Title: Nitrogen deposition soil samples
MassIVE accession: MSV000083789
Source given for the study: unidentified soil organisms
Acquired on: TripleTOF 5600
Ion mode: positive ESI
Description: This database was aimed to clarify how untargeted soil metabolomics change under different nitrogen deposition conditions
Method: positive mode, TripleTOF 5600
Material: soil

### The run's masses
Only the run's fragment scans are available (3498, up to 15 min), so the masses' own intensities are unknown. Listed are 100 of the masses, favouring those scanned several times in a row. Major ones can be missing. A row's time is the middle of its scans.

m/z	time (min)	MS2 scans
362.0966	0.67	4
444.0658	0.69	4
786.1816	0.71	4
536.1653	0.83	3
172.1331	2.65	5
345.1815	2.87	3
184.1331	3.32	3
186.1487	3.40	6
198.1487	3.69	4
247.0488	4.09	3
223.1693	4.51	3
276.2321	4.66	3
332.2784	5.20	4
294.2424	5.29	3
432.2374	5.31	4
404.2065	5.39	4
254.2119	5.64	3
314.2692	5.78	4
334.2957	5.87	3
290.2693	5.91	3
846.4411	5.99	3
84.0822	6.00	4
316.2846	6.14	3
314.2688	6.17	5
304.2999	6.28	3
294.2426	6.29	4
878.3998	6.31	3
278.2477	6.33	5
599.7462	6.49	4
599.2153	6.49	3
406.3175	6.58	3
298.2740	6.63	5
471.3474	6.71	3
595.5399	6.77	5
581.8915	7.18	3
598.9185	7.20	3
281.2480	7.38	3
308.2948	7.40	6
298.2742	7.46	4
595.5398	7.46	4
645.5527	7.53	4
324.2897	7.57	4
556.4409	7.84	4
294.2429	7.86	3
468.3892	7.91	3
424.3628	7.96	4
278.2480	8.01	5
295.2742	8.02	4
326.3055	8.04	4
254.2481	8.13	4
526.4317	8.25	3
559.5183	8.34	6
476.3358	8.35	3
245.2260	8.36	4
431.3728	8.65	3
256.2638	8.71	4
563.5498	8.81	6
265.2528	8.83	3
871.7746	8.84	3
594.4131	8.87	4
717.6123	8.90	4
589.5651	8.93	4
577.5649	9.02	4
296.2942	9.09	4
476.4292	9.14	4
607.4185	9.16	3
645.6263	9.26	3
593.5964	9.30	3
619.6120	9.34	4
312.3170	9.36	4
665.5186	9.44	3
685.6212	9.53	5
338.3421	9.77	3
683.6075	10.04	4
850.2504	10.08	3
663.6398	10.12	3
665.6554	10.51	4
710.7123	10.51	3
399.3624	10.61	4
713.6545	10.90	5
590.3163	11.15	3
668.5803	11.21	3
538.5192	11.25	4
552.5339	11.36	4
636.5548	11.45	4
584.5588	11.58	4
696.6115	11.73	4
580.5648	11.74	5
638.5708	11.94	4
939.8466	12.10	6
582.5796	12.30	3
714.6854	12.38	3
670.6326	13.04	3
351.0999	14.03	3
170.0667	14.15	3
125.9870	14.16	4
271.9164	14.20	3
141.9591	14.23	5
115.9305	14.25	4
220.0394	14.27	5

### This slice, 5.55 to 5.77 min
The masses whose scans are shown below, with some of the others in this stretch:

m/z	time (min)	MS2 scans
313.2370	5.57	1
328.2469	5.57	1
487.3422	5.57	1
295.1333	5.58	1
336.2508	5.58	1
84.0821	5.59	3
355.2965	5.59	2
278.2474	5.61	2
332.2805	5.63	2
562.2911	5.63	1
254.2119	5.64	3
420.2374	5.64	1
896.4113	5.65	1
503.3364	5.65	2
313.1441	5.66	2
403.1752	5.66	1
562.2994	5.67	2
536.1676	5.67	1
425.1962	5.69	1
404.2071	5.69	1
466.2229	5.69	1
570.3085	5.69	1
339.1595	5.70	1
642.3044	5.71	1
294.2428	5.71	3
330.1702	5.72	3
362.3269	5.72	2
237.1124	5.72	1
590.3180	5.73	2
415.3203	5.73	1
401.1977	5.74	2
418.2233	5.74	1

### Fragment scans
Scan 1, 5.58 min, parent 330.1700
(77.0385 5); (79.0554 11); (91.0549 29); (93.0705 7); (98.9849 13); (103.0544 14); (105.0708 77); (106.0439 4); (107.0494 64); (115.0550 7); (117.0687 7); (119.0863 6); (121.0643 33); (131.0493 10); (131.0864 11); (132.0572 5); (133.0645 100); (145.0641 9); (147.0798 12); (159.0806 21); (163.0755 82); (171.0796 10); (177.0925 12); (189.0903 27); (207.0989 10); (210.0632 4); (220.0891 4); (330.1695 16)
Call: [M+NH4]+ of C19H20O4; a weak lead is c1cc(OCC2CO2)ccc1Cc1ccc(OCC2CO2)cc1 or something close to it. Class: Benzene and substituted derivatives.
Peaks: 330.1695 precursor; 189.0903 C12H13O2+; 177.0925 C11H13O2+; 171.0796 C12H11O+; 163.0755 C10H11O2+; 159.0806 C11H11O+; 147.0798 C10H11O+; 145.0641 C10H9O+; 133.0645 C9H9O+; 131.0864 C10H11+; 131.0493 C9H7O+; 121.0643 C8H9O+; 119.0863 C9H11+; 117.0687 C9H9+; 115.0550 C9H7+; 107.0494 C7H7O+; 105.0708 C8H9+; 103.0544 C8H7+; 93.0705 C7H9+; 91.0549 C7H7+; 79.0554 C6H7+; 77.0385 C6H5+
Ranked candidates for C19H20O4 [M+NH4]+: c1cc(OCC2CO2)ccc1Cc1ccc(OCC2CO2)cc1, p=30%; c1ccc(OCC2CO2)c(Cc2ccccc2OCC2CO2)c1, p=12%; c1ccc(OCC2CO2)c(Cc2ccc(OCC3CO3)cc2)c1, p=7%; none of these, p=51%

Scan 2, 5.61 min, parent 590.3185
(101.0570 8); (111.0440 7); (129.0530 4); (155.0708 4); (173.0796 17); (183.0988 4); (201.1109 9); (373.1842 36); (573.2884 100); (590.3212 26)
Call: Ion C28H48NO12+, likely [M+NH4]+ of C28H44O12; structure open.
Peaks: 590.3212 precursor; 573.2884 C28H45O12+; 373.1842 C18H29O8+; 201.1109 C10H17O4+; 173.0796 C8H13O4+; 155.0708 C8H11O3+; 111.0440 C6H7O2+
Ranked candidates for C28H44O12 [M+NH4]+: O=C1CCCCC(=O)OCCCCOC(=O)CCC(=O)OCCCCOC(=O)CCCCC(=O)OCCCCO1 (in silico), p=11%; none of these, p=89%

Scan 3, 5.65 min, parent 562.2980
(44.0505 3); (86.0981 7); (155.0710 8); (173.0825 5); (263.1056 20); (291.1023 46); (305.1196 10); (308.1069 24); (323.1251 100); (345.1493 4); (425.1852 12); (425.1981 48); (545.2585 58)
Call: Best ion formula, uncertain: C30H44NO9+.

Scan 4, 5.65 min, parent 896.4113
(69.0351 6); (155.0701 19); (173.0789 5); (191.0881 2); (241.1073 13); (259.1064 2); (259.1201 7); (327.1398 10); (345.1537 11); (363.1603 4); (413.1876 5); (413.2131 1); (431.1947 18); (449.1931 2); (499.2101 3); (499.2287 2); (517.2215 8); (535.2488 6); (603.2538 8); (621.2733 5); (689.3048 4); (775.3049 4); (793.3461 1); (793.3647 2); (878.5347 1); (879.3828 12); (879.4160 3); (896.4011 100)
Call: The ion is C40H66NO21+.
Peaks: 879.3828 C40H63O21+; 793.3647 C33H61O21+; 793.3461 C36H57O19+; 621.2733 C28H45O15+; 603.2538 C24H43O17+; 413.1876 C31H25O+; 363.1603 C23H23O4+; 345.1537 C16H25O8+; 327.1398 C23H19O2+; 241.1073 C12H17O5+; 155.0701 C8H11O3+

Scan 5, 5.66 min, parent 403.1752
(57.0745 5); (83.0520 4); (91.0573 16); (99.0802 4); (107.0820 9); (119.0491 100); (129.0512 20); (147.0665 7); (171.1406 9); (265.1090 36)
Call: Ion C22H27O7+, likely [M+H]+ of C22H26O7; structure open. This scan alone may not settle the call.
Peaks: 265.1090 C14H17O5+; 147.0665 C6H11O4+; 119.0491 C8H7O+; 99.0802 C6H11O+
Ranked candidates for C22H26O7 [M+H]+: Cc1ccc(C2OC3COC(c4ccc(CO)cc4)OC3C(C(O)CO)O2)cc1 (in silico), p=5%; Cc1ccc(C2OCC3OC(c4ccc(CO)cc4)OC(C(O)CO)C3O2)cc1 (in silico), p=3%; Cc1ccc(C(=O)OCC(O)C(O)C(O)C2COC(c3ccc(C)cc3)O2)cc1 (in silico), p=3%; none of these, p=89%

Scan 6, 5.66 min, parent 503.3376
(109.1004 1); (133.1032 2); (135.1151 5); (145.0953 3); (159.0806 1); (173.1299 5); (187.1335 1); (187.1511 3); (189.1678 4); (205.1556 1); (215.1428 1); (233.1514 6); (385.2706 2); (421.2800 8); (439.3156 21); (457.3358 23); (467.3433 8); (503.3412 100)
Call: Best ion formula, uncertain: C30H47O6+.

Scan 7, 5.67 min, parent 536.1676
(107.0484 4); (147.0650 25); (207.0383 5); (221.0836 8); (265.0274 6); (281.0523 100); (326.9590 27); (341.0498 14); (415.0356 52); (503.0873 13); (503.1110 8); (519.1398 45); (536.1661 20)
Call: Reads as siloxane background ion.

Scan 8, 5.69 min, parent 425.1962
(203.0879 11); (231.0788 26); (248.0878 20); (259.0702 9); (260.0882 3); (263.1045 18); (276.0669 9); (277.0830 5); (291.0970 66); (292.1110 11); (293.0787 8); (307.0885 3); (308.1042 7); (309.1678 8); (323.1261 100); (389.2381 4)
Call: Ion C25H29O6+, likely [M+H]+ of C25H28O6; structure open.
Peaks: 323.1261 C20H19O4+; 309.1678 C17H25O5+; 293.0787 C18H13O4+; 263.1045 C18H15O2+; 231.0788 C17H11O+

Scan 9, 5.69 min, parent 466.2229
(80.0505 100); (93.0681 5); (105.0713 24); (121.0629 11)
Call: The ion is C27H32NO6+. Another ion of the same compound would help confirm this.
Peaks: 105.0713 C8H9+; 80.0505 C5H6N+

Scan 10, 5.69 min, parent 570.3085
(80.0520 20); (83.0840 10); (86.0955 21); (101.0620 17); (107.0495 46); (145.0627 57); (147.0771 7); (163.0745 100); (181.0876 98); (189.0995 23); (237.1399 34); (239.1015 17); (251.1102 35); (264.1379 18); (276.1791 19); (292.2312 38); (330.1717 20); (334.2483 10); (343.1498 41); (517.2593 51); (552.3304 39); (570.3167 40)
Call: By mass alone: 86.0955 C5H12N+, 83.0840 C6H11+. No confident formula. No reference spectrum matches.

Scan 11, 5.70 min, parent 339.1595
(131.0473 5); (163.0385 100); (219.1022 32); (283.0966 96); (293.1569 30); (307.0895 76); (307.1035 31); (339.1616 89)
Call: Ion C21H23O4+, likely [M+H]+ of C21H22O4; structure open.
Peaks: 339.1616 precursor; 283.0966 C17H15O4+; 219.1022 C13H15O3+; 163.0385 C9H7O3+
Ranked candidates for C21H22O4 [M+H]+: 4'-Hydroxyisoderricin, COc1ccc2c(c1CC=C(C)C)OC(c1ccc(O)cc1)CC2=O, p=20%; CC(C)=CCc1c(O)cc(C)c2c1OC(c1ccc(O)cc1)CC2=O, p=13%; COc1ccc(C(=O)C=Cc2cccc(O)c2)c(O)c1CC=C(C)C, p=7%; 4-Hydroxyderricin, COc1ccc(C(=O)C=Cc2ccc(O)cc2)c(O)c1CC=C(C)C, p=7%; none of these, p=53%

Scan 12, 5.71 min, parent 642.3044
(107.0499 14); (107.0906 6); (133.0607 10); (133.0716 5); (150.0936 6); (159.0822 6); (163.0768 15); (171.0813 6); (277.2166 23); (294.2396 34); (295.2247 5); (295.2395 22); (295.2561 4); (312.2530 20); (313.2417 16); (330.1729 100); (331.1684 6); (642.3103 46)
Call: Ion C38H44NO8+, likely [2M+NH4]+ of C19H20O4; structure open. Another ion of the same compound would help confirm this.
Peaks: 642.3103 precursor; 331.1684 C23H23O2+; 330.1729 C19H24NO4+; 312.2530 C18H34NO3+; 295.2395 C22H31+; 295.2247 C18H31O3+; 277.2166 C18H29O2+; 171.0813 C12H11O+; 163.0768 C10H11O2+; 107.0499 C7H7O+

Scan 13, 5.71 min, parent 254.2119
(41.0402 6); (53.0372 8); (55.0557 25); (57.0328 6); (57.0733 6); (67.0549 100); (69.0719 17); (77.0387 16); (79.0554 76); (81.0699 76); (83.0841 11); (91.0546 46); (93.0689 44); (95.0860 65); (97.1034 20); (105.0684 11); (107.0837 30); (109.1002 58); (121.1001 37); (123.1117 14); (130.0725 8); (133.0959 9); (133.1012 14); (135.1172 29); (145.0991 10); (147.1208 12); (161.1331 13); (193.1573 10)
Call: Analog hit: rosiptor | C=C1CCC2C(CN)C(C3(C)CCC(O)CC3CO)CCC12C | [M+H]+ | delta -68.0626 | -C5H8. Formula C15H27NO2, [M+H]+. Reads as a prenyl unit removed. Treat the relationship as a lead only.
Peaks: 161.1331 C12H17+; 135.1172 C10H15+; 133.1012 C10H13+; 121.1001 C9H13+; 109.1002 C8H13+; 105.0684 C8H9+; 95.0860 C7H11+; 93.0689 C7H9+; 91.0546 C7H7+; 83.0841 C6H11+; 81.0699 C6H9+; 79.0554 C6H7+; 77.0387 C6H5+; 67.0549 C5H7+; 57.0328 C3H5O+; 55.0557 C4H7+; 53.0372 C4H5+

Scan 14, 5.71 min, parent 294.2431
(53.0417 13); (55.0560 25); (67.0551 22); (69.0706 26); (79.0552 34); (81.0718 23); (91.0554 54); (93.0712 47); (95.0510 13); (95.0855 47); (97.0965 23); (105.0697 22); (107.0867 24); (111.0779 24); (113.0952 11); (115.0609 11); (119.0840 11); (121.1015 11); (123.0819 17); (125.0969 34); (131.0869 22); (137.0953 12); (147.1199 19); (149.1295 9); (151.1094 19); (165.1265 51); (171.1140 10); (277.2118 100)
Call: The ion is C18H32NO2+.
Peaks: 165.1265 C11H17O+; 137.0953 C9H13O+; 131.0869 C10H11+; 125.0969 C8H13O+; 121.1015 C9H13+; 119.0840 C9H11+; 113.0952 C7H13O+; 107.0867 C8H11+; 105.0697 C8H9+; 95.0855 C7H11+; 93.0712 C7H9+; 91.0554 C7H7+; 79.0552 C6H7+; 69.0706 C5H9+; 67.0551 C5H7+

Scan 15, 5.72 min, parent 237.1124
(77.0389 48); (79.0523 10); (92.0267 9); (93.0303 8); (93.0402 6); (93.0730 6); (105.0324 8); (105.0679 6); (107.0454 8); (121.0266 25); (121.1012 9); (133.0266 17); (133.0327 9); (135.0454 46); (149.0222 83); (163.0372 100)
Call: The ion is C13H17O4+. This scan alone may not settle the call.
Peaks: 149.0222 C8H5O3+; 135.0454 C8H7O2+; 121.1012 C9H13+; 105.0324 C7H5O+; 77.0389 C6H5+

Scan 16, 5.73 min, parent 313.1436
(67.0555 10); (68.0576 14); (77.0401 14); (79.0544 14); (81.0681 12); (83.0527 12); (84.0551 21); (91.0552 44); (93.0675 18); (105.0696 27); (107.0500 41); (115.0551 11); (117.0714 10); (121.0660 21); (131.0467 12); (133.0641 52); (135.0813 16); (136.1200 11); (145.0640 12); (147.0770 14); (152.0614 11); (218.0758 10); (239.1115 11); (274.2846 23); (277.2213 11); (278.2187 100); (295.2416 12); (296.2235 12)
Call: Comes out with scan 12, and together they fit one molecule, C19H20O4, as [2M+NH4]+ there and [M+H]+ here. That would make the ion C19H21O4+.

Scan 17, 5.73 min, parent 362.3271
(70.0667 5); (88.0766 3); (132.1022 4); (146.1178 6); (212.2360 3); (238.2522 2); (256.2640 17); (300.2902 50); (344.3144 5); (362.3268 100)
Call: [M+H]+ of C20H43NO4; a weak lead is CCCCCCCCCCCCN(CCOCCO)CCOCCO or something close to it. Class: Organonitrogen compounds.
Peaks: 362.3268 precursor; 344.3144 C20H42NO3+; 300.2902 C18H38NO2+; 256.2640 C16H34NO+; 212.2360 C14H30N+; 146.1178 C7H16NO2+; 132.1022 C6H14NO2+; 88.0766 C4H10NO+

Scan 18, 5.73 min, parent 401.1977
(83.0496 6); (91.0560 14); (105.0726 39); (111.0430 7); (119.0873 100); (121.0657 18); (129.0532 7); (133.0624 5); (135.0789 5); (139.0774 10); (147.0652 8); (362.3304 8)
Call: The ion is C23H29O6+. This scan alone may not settle the call. Some main peaks are unassigned, so the spectrum may be mixed.

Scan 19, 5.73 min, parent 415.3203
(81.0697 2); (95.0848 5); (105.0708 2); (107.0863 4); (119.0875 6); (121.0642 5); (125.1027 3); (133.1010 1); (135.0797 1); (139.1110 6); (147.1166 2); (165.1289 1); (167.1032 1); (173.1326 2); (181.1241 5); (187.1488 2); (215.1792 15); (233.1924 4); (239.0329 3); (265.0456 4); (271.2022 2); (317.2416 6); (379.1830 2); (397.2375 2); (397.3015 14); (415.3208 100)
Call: Best ion formula, uncertain: C27H43O3+.

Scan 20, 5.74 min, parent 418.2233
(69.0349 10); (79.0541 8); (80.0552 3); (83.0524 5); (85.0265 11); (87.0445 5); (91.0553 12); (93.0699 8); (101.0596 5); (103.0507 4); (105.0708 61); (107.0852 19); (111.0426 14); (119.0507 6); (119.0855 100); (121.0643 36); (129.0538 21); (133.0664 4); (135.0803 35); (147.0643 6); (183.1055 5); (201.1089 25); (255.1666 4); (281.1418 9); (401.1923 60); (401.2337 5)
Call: Ion C23H32NO6+, likely [M+NH4]+ of C23H28O6; structure open.
Peaks: 401.1923 C23H29O6+; 147.0643 C6H11O4+; 135.0803 C9H11O+; 129.0538 C6H9O3+; 121.0643 C8H9O+; 119.0855 C9H11+; 111.0426 C6H7O2+; 107.0852 C8H11+; 105.0708 C8H9+; 101.0596 C5H9O2+; 93.0699 C7H9+; 91.0553 C7H7+; 87.0445 C4H7O2+; 79.0541 C6H7+; 69.0349 C4H5O+
Ranked candidates for C23H28O6 [M+NH4]+: Cc1ccc(C2OCC3OC(c4ccc(C)c(C)c4)OC(C(O)CO)C3O2)cc1, p=9%; CCc1ccc(C2OC3COC(c4ccc(C)cc4)OC3C(C(O)CO)O2)cc1, p=6%; Cc1ccc(C2OC3COC(c4ccc(C)c(C)c4)OC3C(C(O)CO)O2)cc1, p=4%; CCc1ccc(C2OCC3OC(c4ccc(C)cc4)OC(C(O)CO)C3O2)cc1, p=3%; none of these, p=78%

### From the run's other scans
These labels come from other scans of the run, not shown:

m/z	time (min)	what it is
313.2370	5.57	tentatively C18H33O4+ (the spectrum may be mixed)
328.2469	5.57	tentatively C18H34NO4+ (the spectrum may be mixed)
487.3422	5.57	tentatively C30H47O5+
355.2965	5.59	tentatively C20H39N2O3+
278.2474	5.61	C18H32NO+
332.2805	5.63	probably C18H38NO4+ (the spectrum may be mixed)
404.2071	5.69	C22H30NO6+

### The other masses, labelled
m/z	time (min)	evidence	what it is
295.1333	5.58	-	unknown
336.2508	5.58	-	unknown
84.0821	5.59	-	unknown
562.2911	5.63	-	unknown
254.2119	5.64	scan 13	probably C15H27NO2 [M+H]+
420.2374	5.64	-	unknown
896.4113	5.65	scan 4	C40H66NO21+
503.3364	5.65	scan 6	tentatively C30H47O6+
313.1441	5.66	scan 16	probably C19H20O4 [M+H]+ (the spectrum may be mixed)
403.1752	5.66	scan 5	probably C22H26O7 [M+H]+
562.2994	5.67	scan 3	tentatively C30H44NO9+
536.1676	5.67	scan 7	probably a siloxane background ion
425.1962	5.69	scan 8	probably C25H28O6 [M+H]+
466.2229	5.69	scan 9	probably C27H32NO6+
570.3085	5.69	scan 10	unknown
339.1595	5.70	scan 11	probably C21H22O4 [M+H]+
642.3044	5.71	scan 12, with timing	probably [2M+NH4]+ of the molecule that gives 313.1441 (C19H20O4)
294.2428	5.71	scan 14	C18H32NO2+
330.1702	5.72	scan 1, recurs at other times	tentatively c1cc(OCC2CO2)ccc1Cc1ccc(OCC2CO2)cc1 or an isomer, C19H20O4 [M+NH4]+, usually a lab contaminant (perhaps background, or a peak's tail)
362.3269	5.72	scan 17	tentatively CCCCCCCCCCCCN(CCOCCO)CCOCCO or an isomer, C20H43NO4 [M+H]+, usually a lab contaminant
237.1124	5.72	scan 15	probably C13H17O4+
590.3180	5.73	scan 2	probably C28H44O12 [M+NH4]+
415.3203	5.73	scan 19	tentatively C27H43O3+
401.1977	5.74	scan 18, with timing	probably [M+H]+ of the molecule that gives 418.2233 (C23H28O6)
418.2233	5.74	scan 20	probably C23H28O6 [M+NH4]+

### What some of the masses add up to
- At 5.66 min, 2 masses probably come from one molecule, C19H20O4: 313.1441 [M+H]+ and 642.3044 [2M+NH4]+.
- At 5.74 min, 2 masses probably come from one molecule, C23H28O6: 418.2233 [M+NH4]+ and 401.1977 [M+H]+.